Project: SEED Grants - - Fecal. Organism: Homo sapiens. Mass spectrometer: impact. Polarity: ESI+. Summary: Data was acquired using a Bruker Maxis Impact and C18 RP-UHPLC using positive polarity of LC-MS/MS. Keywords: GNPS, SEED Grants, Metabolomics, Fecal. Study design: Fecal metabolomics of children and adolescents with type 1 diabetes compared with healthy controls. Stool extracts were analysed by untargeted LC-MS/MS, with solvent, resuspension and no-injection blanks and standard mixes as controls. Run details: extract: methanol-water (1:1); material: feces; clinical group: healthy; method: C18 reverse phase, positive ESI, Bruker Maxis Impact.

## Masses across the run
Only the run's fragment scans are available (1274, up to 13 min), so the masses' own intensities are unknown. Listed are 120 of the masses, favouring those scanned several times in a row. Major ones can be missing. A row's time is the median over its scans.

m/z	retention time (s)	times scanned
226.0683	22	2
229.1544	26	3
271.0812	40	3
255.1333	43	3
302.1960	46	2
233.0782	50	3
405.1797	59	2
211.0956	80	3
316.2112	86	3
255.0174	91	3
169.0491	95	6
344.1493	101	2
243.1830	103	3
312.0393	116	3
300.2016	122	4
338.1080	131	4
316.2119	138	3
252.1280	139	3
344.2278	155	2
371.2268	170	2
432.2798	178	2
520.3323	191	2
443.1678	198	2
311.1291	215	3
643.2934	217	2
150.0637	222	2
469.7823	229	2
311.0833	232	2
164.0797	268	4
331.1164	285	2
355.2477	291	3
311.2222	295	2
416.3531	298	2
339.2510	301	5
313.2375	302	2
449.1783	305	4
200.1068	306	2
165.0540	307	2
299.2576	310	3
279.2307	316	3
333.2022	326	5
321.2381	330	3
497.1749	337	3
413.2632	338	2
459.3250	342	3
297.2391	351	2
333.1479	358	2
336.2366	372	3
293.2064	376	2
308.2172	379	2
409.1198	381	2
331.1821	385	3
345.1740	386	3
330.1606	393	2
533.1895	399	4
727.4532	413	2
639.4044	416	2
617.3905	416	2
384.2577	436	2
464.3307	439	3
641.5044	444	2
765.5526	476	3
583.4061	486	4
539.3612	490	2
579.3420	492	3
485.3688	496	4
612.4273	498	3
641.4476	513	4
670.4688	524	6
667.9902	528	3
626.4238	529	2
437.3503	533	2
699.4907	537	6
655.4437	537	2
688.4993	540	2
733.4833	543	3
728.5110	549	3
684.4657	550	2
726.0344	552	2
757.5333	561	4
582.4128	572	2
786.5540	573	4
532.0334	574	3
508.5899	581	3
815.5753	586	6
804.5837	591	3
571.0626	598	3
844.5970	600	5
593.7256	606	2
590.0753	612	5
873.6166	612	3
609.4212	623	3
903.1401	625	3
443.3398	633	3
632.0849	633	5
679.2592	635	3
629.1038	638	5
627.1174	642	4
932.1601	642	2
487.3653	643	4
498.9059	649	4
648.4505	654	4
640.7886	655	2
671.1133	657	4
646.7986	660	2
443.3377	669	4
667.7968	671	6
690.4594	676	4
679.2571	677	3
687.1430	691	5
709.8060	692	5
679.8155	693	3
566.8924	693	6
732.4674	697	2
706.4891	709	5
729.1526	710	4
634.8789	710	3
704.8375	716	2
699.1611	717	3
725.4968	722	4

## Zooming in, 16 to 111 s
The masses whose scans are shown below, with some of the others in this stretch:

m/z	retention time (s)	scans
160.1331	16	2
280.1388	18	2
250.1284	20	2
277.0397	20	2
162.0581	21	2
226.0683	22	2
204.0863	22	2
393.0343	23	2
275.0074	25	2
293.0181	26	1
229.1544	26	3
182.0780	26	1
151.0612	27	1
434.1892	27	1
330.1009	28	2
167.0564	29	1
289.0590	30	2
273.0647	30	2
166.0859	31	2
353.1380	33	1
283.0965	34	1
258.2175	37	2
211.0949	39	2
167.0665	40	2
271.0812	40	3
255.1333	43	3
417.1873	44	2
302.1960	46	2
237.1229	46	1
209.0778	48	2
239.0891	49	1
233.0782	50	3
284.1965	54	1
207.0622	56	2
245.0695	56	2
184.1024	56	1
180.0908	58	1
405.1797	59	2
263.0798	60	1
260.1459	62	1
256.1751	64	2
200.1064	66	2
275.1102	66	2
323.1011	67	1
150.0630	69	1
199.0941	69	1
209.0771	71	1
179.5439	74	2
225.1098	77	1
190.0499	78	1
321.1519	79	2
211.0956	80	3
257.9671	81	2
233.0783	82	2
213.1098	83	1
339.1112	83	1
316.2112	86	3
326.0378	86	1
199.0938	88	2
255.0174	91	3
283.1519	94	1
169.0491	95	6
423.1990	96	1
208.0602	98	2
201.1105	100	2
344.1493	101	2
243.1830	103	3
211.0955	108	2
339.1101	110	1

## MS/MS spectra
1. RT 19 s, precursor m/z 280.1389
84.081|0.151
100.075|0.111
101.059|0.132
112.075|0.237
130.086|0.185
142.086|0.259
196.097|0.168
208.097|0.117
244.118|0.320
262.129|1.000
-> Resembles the [M+H]+ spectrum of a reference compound (CC(CO)NC(C=O)C(O)C(O)C(O)CO, m/z 238.1285); the precursor differs by +C2H2O. Ion C11H22NO7+, neutral C11H21NO7. The formula is firmer than the structure.
Assigned peaks:
84.081: C5H10N+
100.075: C5H10NO+
112.075: C6H10NO+
130.086: C6H12NO2+
142.086: C7H12NO2+
196.097: C10H14NO3+
208.097: C11H14NO3+
244.118: C11H18NO5+ (2 H2O lost)
262.129: C11H20NO6+ (H2O lost)

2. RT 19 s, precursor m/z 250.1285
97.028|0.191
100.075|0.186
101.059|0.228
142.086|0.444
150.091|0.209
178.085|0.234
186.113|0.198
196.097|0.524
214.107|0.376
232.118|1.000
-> Ion C10H20NO6+, likely [M+H]+ of C10H19NO6; structure open. Confidence 0.97.
Assigned peaks:
97.028: C5H5O2+
100.075: C5H10NO+
101.059: C5H9O2+
142.086: C7H12NO2+
150.091: C9H12NO+
178.085: C10H12NO2+
186.113: C9H16NO3+ (CH2O2 + H2O lost)
196.097: C10H14NO3+ (3 H2O lost)
214.107: C10H16NO4+ (2 H2O lost)
232.118: C10H18NO5+ (H2O lost)
Candidates for C10H19NO6 [M+H]+, with the chance of each:
O=C(O)CCCCNCC1(O)OCC(O)C1O, p=0.15
O=C(O)CCCCNCC(=O)C(O)C(O)CO (in silico), p=0.08
something else, p=0.77

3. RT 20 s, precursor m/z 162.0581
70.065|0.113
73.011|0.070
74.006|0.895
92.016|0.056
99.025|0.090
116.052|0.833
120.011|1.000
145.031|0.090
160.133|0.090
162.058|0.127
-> Ion C6H12NO2S+, likely [M+H]+ of C6H11NO2S; structure open. Confidence 0.99. Class: Carboxylic acids and derivatives.
Assigned peaks:
70.065: C4H8N+ (C2H4O2S lost)
73.011: C3H5S+ (C3H7NO2 lost)
74.006: C2H4NS+ (C4H8O2 lost)
92.016: C2H6NOS+ (C4H6O lost)
99.025: C5H7S+ (CH5NO2 lost)
116.052: C5H10NS+ (CH2O2 lost)
120.011: C3H6NO2S+ (C3H6 lost)
145.031: C6H9O2S+ (NH3 lost)
162.058: C6H12NO2S+ (precursor)
Candidates for C6H11NO2S [M+H]+, with the chance of each:
S-allyl-L-cysteine, C=CCSCC(N)C(=O)O, p=0.37
something else, p=0.63

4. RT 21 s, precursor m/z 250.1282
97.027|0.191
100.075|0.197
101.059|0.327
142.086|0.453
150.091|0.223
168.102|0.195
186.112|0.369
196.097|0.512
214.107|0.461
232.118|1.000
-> Ion C10H20NO6+, likely [M+H]+ of C10H19NO6; structure open. Confidence 0.99.
Assigned peaks:
97.027: C5H5O2+
100.075: C5H10NO+
101.059: C5H9O2+
142.086: C7H12NO2+
150.091: C9H12NO+
168.102: C9H14NO2+
186.112: C9H16NO3+ (CH2O2 + H2O lost)
196.097: C10H14NO3+ (3 H2O lost)
214.107: C10H16NO4+ (2 H2O lost)
232.118: C10H18NO5+ (H2O lost)
Candidates for C10H19NO6 [M+H]+, with the chance of each:
O=C(O)CCCCNCC1(O)OCC(O)C1O, p=0.15
O=C(O)CCCCNCC(=O)C(O)C(O)CO (in silico), p=0.08
something else, p=0.77

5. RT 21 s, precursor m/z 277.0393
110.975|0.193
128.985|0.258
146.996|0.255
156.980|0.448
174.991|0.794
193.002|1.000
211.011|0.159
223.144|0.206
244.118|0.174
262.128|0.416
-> Likely metal adduct ion. Confidence 0.56.

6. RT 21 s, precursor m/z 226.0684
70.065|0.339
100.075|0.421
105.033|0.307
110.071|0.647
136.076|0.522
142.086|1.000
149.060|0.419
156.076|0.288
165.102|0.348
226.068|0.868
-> Ion C8H13NNaO5+, likely [M+Na]+ of C8H13NO5; structure open. Confidence 0.90. Class: Carboxylic acids and derivatives. Another ion of the same compound would help confirm this.
Assigned peaks:
70.065: C4H8N+
100.075: C5H10NO+
105.033: C7H5O+
142.086: C7H12NO2+ (CHNaO3 lost)
226.068: C8H13NNaO5+ (precursor)

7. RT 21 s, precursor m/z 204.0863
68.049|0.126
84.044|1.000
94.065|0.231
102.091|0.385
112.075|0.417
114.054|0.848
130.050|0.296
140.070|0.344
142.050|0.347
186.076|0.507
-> Comes out with scan 6, and the two masses fit one molecule, C8H13NO5, as [M+Na]+ there and [M+H]+ here. The ion is then C8H14NO5+.
Assigned peaks:
68.049: C4H6N+
84.044: C4H6NO+
94.065: C6H8N+
102.091: C5H12NO+
112.075: C6H10NO+ (C2H4O4 lost)
114.054: C5H8NO2+ (C3H6O3 lost)
130.050: C5H8NO3+ (C3H6O2 lost)
140.070: C7H10NO2+ (CH2O2 + H2O lost)
142.050: C6H8NO3+ (C2H6O2 lost)
186.076: C8H12NO4+ (H2O lost)

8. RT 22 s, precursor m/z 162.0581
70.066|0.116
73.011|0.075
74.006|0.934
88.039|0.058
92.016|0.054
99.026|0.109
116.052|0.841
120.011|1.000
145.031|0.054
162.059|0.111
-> Ion C6H12NO2S+, likely [M+H]+ of C6H11NO2S; structure open. Confidence 0.99. Class: Carboxylic acids and derivatives.
Assigned peaks:
70.066: C4H8N+ (C2H4O2S lost)
73.011: C3H5S+ (C3H7NO2 lost)
74.006: C2H4NS+ (C4H8O2 lost)
88.039: C3H6NO2+ (C3H6S lost)
92.016: C2H6NOS+ (C4H6O lost)
99.026: C5H7S+ (CH5NO2 lost)
116.052: C5H10NS+ (CH2O2 lost)
120.011: C3H6NO2S+ (C3H6 lost)
145.031: C6H9O2S+ (NH3 lost)
162.059: C6H12NO2S+ (precursor)
Candidates for C6H11NO2S [M+H]+, with the chance of each:
S-allyl-L-cysteine, C=CCSCC(N)C(=O)O, p=0.37
something else, p=0.63

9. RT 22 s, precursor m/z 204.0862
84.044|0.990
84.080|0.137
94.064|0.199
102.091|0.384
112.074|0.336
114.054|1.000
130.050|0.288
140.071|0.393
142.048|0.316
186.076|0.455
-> Elutes with scan 6, and the two masses fit one molecule, C8H13NO5, as [M+Na]+ there and [M+H]+ here. So this ion is probably C8H14NO5+.
Assigned peaks:
84.044: C4H6NO+
84.080: C5H10N+
94.064: C6H8N+
102.091: C5H12NO+
112.074: C6H10NO+ (C2H4O4 lost)
114.054: C5H8NO2+ (C3H6O3 lost)
130.050: C5H8NO3+ (C3H6O2 lost)
140.071: C7H10NO2+ (CH2O2 + H2O lost)
142.048: C6H8NO3+ (C2H6O2 lost)
186.076: C8H12NO4+ (H2O lost)

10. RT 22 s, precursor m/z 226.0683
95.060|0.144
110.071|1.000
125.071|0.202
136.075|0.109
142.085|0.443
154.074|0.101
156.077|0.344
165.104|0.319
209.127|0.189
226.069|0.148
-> Ion C8H13NNaO5+, likely [M+Na]+ of C8H13NO5; structure open. Confidence 0.90. Class: Carboxylic acids and derivatives. Another ion of the same compound would help confirm this.
Assigned peaks:
142.085: C7H12NO2+ (CHNaO3 lost)
226.069: C8H13NNaO5+ (precursor)

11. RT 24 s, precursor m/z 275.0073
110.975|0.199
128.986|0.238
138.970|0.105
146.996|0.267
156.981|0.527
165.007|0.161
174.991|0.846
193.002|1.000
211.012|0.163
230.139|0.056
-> Likely metal adduct ion. Confidence 0.84.

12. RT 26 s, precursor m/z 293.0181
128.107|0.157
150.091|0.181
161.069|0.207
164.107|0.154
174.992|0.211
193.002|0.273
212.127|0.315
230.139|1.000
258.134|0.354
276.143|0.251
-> Formula: undetermined. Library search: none.

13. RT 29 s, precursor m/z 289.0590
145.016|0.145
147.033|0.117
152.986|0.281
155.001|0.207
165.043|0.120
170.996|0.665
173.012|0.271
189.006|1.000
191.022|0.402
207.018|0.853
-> Likely metal adduct ion. Confidence 0.63.

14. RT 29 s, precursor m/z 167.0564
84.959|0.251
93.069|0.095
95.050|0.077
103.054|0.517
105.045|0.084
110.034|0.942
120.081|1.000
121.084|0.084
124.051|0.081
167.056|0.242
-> Ion formula C6H7N4O2+; adduct and structure open. Some main peaks are unassigned, so the spectrum may be mixed.

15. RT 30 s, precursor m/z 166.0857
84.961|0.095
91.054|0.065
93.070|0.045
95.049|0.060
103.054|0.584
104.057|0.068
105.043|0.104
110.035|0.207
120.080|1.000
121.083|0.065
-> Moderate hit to Phenylalanine, C(=O)(O)C(N)Cc1ccccc1; C9H11NO2 as [M+H]+. The formula is firmer than the structure. Class: Carboxylic acids and derivatives.
Assigned peaks:
91.054: C7H7+ (C2H5NO2 lost)
93.070: C7H9+ (C2H3NO2 lost)
95.049: C6H7O+ (C3H5NO lost)
103.054: C8H7+ (CH5NO2 lost)
120.080: C8H10N+ (CH2O2 lost)

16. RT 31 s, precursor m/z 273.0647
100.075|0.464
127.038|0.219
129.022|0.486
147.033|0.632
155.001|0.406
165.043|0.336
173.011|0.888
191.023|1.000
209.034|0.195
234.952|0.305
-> Ranked ion formulas (unconfirmed): C9H13N4O4S+, score 0.16. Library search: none.

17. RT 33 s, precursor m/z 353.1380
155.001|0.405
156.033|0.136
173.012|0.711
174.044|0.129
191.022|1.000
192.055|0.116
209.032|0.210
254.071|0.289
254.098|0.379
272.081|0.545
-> Ranked ion formulas (unconfirmed): C13H25N2O7S+, score 0.10. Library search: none.

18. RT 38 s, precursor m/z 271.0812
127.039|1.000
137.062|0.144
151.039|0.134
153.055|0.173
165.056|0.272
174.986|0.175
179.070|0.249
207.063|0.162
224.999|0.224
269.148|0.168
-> Tentative composition C12H15O7+. Confidence 0.85.
Assigned peaks:
127.039: C6H7O3+
151.039: C8H7O3+
153.055: C8H9O3+
165.056: C9H9O3+
174.986: C5H3O7+ (C7H12 lost)
179.070: C10H11O3+ (C2H4O4 lost)
207.063: C11H11O4+ (CH2O2 + H2O lost)

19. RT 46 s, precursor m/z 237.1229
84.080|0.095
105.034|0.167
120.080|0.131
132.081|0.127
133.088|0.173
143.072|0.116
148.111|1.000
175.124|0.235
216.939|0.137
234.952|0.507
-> Ion formula C12H17N2O3+; adduct and structure open. Confidence 0.99.
Assigned peaks:
84.080: C5H10N+
105.034: C7H5O+
120.080: C8H10N+
132.081: C9H10N+
148.111: C10H14N+ (C2H3NO3 lost)
175.124: C11H15N2+ (CH2O3 lost)

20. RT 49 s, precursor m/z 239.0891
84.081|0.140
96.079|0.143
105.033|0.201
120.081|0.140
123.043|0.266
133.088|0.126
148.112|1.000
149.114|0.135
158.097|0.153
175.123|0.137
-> Fragments with one fitting formula: 84.081 C5H10N+. Formula: undetermined. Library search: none.

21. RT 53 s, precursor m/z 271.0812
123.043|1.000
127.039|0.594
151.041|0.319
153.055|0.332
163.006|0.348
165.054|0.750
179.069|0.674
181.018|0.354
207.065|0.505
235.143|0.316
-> Ion formula C12H15O7+; adduct and structure open. Confidence 0.91.
Assigned peaks:
123.043: C7H7O2+
127.039: C6H7O3+
153.055: C8H9O3+
165.054: C9H9O3+
179.069: C10H11O3+ (C2H4O4 lost)
207.065: C11H11O4+ (CH2O2 + H2O lost)

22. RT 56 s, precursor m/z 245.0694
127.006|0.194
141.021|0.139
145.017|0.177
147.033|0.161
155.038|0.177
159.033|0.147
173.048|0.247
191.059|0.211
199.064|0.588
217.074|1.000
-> Likely metal adduct ion. This scan alone may not settle the call. Confidence 0.83.

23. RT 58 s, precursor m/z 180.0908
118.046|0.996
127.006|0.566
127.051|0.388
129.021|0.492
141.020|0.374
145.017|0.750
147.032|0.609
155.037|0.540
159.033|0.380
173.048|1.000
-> Reads as calcium adduct ion (CaC5H18NO3+). Confidence 0.52.

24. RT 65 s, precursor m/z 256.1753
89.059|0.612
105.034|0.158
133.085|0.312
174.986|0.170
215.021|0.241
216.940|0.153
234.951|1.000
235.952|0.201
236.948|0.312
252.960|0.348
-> Tentative composition C10H26NO6+. Some main peaks are unassigned, so the spectrum may be mixed.

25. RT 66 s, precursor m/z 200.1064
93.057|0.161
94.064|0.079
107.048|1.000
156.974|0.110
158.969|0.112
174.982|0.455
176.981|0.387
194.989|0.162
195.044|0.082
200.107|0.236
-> Ion C13H14NO+, likely [M+H]+ of C13H13NO; structure open.

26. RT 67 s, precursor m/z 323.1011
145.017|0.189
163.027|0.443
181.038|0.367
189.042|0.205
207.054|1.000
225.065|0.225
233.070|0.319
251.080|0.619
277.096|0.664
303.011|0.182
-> Precursor loses CH2O2 to 277.096. Ranked ion formulas (unconfirmed): C18H15N2O4+, score 0.41. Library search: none.

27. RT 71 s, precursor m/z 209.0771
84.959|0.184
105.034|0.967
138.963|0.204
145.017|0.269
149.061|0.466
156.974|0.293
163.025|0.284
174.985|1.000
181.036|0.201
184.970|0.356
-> Likely inorganic or metal-containing ion. This scan alone may not settle the call. Confidence 0.71.

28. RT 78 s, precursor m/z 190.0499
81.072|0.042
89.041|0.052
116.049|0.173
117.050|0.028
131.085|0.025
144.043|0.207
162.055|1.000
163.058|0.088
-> Likely Kynurenic acid, O=C(O)c1cc(=O)c2ccccc2[nH]1 (C10H7NO3, [M+H]+). Confidence 0.79. Class: Quinolines and derivatives.
Assigned peaks:
116.049: C8H6N+ (C2H2O3 lost)
144.043: C9H6NO+ (CH2O2 lost)
162.055: C9H8NO2+ (CO lost)
Candidates for C10H7NO3 [M+H]+, with the chance of each:
Kynurenic acid, O=C(O)c1cc(=O)c2ccccc2[nH]1, p=0.79
8-hydroxy-2-quinolinecarboxylic acid, O=C(O)c1ccc2cccc(O)c2n1, p=0.05
something else, p=0.16

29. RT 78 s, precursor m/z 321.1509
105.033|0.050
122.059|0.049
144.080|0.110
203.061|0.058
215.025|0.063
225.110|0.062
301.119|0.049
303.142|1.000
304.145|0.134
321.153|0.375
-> Formula: undetermined. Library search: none.

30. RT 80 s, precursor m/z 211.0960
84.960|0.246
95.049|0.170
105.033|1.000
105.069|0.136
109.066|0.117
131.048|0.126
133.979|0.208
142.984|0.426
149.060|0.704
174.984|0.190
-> Tentatively 2-(2-Hydroxyethoxy)ethyl benzoate, O=C(OCCOCCO)c1ccccc1 (C11H14O4, [M+H]+). Confidence 0.70. Class: Benzene and substituted derivatives.
Assigned peaks:
95.049: C6H7O+
105.033: C7H5O+
105.069: C8H9+
109.066: C7H9O+
131.048: C9H7O+
149.060: C9H9O2+ (C2H6O2 lost)
Candidates for C11H14O4 [M+H]+, with the chance of each:
2-(2-Hydroxyethoxy)ethyl benzoate, O=C(OCCOCCO)c1ccccc1, p=0.70
something else, p=0.30

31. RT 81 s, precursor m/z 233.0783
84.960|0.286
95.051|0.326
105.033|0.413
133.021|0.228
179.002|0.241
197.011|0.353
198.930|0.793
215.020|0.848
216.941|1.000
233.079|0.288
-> Elutes with scan 30, and together they fit one molecule, C11H14O4, as [M+H]+ there and [M+Na]+ here. That would make the ion C11H14NaO4+.

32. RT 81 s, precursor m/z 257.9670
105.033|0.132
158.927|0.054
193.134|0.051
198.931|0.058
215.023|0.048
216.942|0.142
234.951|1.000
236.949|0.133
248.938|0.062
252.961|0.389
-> Likely inorganic or metal-containing ion. Confidence 0.80.

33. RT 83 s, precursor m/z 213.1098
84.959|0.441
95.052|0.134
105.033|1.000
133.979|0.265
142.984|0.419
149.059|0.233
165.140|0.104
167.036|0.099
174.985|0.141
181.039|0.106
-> Tentative composition C11H17O4+. This scan alone may not settle the call. Some main peaks are unassigned, so the spectrum may be mixed.

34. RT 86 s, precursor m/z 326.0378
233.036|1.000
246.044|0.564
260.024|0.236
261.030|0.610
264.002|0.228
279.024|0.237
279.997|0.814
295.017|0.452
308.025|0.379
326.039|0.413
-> Likely Urothion, CSc1c(C(O)CO)sc2nc3nc(N)[nH]c(=O)c3nc12 (C11H11N5O3S2, [M+H]+). Confidence 0.74.
Assigned peaks:
246.044: C10H8N5OS+ (CH4O2S lost)
264.002: C9H6N5OS2+ (*c1sc2nc3nc(N)[nH]c(=O)c3nc2c1SC)
279.997: C9H6N5O2S2+ (C2H6O lost)
308.025: C11H10N5O2S2+ (H2O lost)
326.039: C11H12N5O3S2+ (precursor)
Candidates for C11H11N5O3S2 [M+H]+, with the chance of each:
Urothion, CSc1c(C(O)CO)sc2nc3nc(N)[nH]c(=O)c3nc12, p=0.74
something else, p=0.26

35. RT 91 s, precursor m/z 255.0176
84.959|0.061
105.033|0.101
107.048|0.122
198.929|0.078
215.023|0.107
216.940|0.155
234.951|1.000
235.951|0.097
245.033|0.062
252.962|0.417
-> Likely inorganic or metal-containing ion. Confidence 0.80.

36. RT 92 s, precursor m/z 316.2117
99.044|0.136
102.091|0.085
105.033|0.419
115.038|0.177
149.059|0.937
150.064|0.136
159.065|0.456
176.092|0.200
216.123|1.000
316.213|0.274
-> [M+H]+ of C16H29NO5; a weak lead is COC(=O)CCC(=O)OCCN1C(C)(C)CC(O)CC1(C)C or something close to it. Confidence 0.52.
Assigned peaks:
99.044: C5H7O2+
102.091: C5H12NO+
105.033: C7H5O+
115.038: C5H7O3+
149.059: C9H9O2+
159.065: C7H11O4+
176.092: C7H14NO4+
216.123: C10H18NO4+
316.213: C16H30NO5+ (precursor)
Candidates for C16H29NO5 [M+H]+, with the chance of each:
COC(=O)CCC(=O)OCCN1C(C)(C)CC(O)CC1(C)C, p=0.41
C=C(CC(=O)OC)OOCCN1C(C)(C)CC(O)CC1(C)C, p=0.07
COC(=O)CCC(=O)OCCN1C(C)(C)CCC(O)C1(C)C, p=0.05
something else, p=0.47

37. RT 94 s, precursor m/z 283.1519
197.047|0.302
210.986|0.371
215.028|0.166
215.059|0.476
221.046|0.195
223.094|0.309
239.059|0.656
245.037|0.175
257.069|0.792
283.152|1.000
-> Tentative composition C13H24NaO5+. Some main peaks are unassigned, so the spectrum may be mixed.

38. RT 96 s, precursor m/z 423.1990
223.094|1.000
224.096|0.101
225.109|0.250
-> Tentative composition C20H32NaO8+. Confidence 0.70.

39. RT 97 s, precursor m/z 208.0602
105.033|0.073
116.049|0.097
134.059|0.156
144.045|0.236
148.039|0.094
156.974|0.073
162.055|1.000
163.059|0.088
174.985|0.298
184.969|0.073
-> Ion C10H10NO4+, likely [M+H]+ of C10H9NO4; structure open. Confidence 0.93. Class: Indoles and derivatives. This scan alone may not settle the call.
Assigned peaks:
105.033: C7H5O+
116.049: C8H6N+ (C2H4O4 lost)
134.059: C8H8NO+ (C2H2O3 lost)
144.045: C9H6NO+ (CH2O2 + H2O lost)
148.039: C8H6NO2+ (C2H4O2 lost)
162.055: C9H8NO2+ (CH2O2 lost)
Candidates for C10H9NO4 [M+H]+, with the chance of each:
2-(7-hydroxy-2-oxo-1,3-dihydroindol-3-yl)acetic acid, O=C(O)CC1C(=O)Nc2c(O)cccc21, p=0.12
2-(6-hydroxy-2-oxo-1,3-dihydroindol-3-yl)acetic acid, O=C(O)CC1C(=O)Nc2cc(O)ccc21, p=0.04
2-(5-hydroxy-2-oxo-1,3-dihydroindol-3-yl)acetic acid, O=C(O)CC1C(=O)Nc2ccc(O)cc21 (in silico), p=0.03
something else, p=0.81

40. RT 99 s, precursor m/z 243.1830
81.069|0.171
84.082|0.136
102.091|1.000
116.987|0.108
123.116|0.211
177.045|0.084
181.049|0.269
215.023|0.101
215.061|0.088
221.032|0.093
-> Fragments with one fitting formula: 84.082 C5H10N+. Formula: undetermined. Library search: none.

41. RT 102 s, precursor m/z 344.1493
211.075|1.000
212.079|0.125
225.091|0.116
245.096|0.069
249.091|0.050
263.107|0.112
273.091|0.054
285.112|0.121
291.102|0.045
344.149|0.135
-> Tentative composition C19H22NO5+. Confidence 0.84.
Assigned peaks:
211.075: C14H11O2+
225.091: C15H13O2+
245.096: C18H13O+
249.091: C17H13O2+
263.107: C18H15O2+
273.091: C19H13O2+
285.112: C17H17O4+ (C2H5NO lost)
291.102: C19H15O3+ (2 H2O + NH3 lost)
344.149: C19H22NO5+ (precursor)

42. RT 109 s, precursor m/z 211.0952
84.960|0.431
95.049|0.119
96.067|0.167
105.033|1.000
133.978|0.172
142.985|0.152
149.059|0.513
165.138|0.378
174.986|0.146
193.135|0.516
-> Ion formula C11H15O4+; adduct and structure open. This scan alone may not settle the call. Some main peaks are unassigned, so the spectrum may be mixed.

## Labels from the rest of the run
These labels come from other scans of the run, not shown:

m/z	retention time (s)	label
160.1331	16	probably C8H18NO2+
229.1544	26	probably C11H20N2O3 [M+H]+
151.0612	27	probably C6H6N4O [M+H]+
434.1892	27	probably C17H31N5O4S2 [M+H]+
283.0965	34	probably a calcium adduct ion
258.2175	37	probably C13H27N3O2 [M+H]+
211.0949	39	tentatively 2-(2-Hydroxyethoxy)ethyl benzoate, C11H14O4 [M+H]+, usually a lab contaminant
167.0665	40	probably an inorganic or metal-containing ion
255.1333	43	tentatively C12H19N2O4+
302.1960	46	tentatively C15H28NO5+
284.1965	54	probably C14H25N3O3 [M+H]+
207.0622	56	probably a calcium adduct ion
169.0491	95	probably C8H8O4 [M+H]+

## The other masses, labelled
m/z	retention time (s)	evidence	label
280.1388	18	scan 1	probably C11H21NO7 [M+H]+
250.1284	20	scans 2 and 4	probably C10H19NO6 [M+H]+
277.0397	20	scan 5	probably a metal adduct ion
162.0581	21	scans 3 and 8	probably C6H11NO2S [M+H]+
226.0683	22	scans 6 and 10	probably C8H13NO5 [M+Na]+
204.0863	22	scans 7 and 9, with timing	probably [M+H]+ of the molecule that gives 226.0683 (C8H13NO5)
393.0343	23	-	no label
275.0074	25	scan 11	probably a metal adduct ion
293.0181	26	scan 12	no label
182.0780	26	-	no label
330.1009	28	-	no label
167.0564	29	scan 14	probably C6H7N4O2+ (the spectrum may be mixed)
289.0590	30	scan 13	probably a metal adduct ion
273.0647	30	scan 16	no label
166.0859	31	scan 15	tentatively Phenylalanine or an isomer, C9H11NO2 [M+H]+
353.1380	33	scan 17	no label
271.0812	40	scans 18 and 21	tentatively C12H15O7+
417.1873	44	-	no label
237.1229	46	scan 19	C12H17N2O3+
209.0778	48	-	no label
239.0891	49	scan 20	no label
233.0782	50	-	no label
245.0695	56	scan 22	probably a metal adduct ion
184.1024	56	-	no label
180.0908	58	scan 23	probably a calcium adduct ion
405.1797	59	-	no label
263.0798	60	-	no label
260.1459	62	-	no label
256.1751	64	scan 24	tentatively C10H26NO6+ (the spectrum may be mixed)
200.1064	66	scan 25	probably C13H13NO [M+H]+
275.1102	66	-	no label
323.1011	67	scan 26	no label
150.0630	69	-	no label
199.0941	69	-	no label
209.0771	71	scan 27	probably an inorganic or metal-containing ion
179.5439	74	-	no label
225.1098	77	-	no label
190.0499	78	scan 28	likely Kynurenic acid, C10H7NO3 [M+H]+
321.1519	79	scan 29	no label
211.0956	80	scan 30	tentatively 2-(2-Hydroxyethoxy)ethyl benzoate, C11H14O4 [M+H]+, usually a lab contaminant
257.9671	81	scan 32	probably an inorganic or metal-containing ion
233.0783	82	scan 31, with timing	probably [M+Na]+ of the molecule that gives 211.0956 (tentatively 2-(2-Hydroxyethoxy)ethyl benzoate), usually a lab contaminant
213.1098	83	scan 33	tentatively C11H17O4+ (the spectrum may be mixed)
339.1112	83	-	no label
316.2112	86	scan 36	tentatively COC(=O)CCC(=O)OCCN1C(C)(C)CC(O)CC1(C)C or an isomer, C16H29NO5 [M+H]+, usually a lab contaminant
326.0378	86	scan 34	likely Urothion, C11H11N5O3S2 [M+H]+
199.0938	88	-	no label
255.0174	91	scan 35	probably an inorganic or metal-containing ion
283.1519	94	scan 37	tentatively C13H24NaO5+ (the spectrum may be mixed)
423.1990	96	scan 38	tentatively C20H32NaO8+
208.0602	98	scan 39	probably C10H9NO4 [M+H]+
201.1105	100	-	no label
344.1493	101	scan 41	tentatively C19H22NO5+
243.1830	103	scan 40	no label
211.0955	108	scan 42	probably C11H15O4+ (the spectrum may be mixed)
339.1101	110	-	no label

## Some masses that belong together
- At 22 s, 2 masses probably come from one molecule, C8H13NO5: 226.0683 [M+Na]+ and 204.0863 [M+H]+.
- At 80 s, 2 masses probably come from one molecule, tentatively 2-(2-Hydroxyethoxy)ethyl benzoate (C11H14O4), usually a lab contaminant: 211.0956 [M+H]+ and 233.0783 [M+Na]+.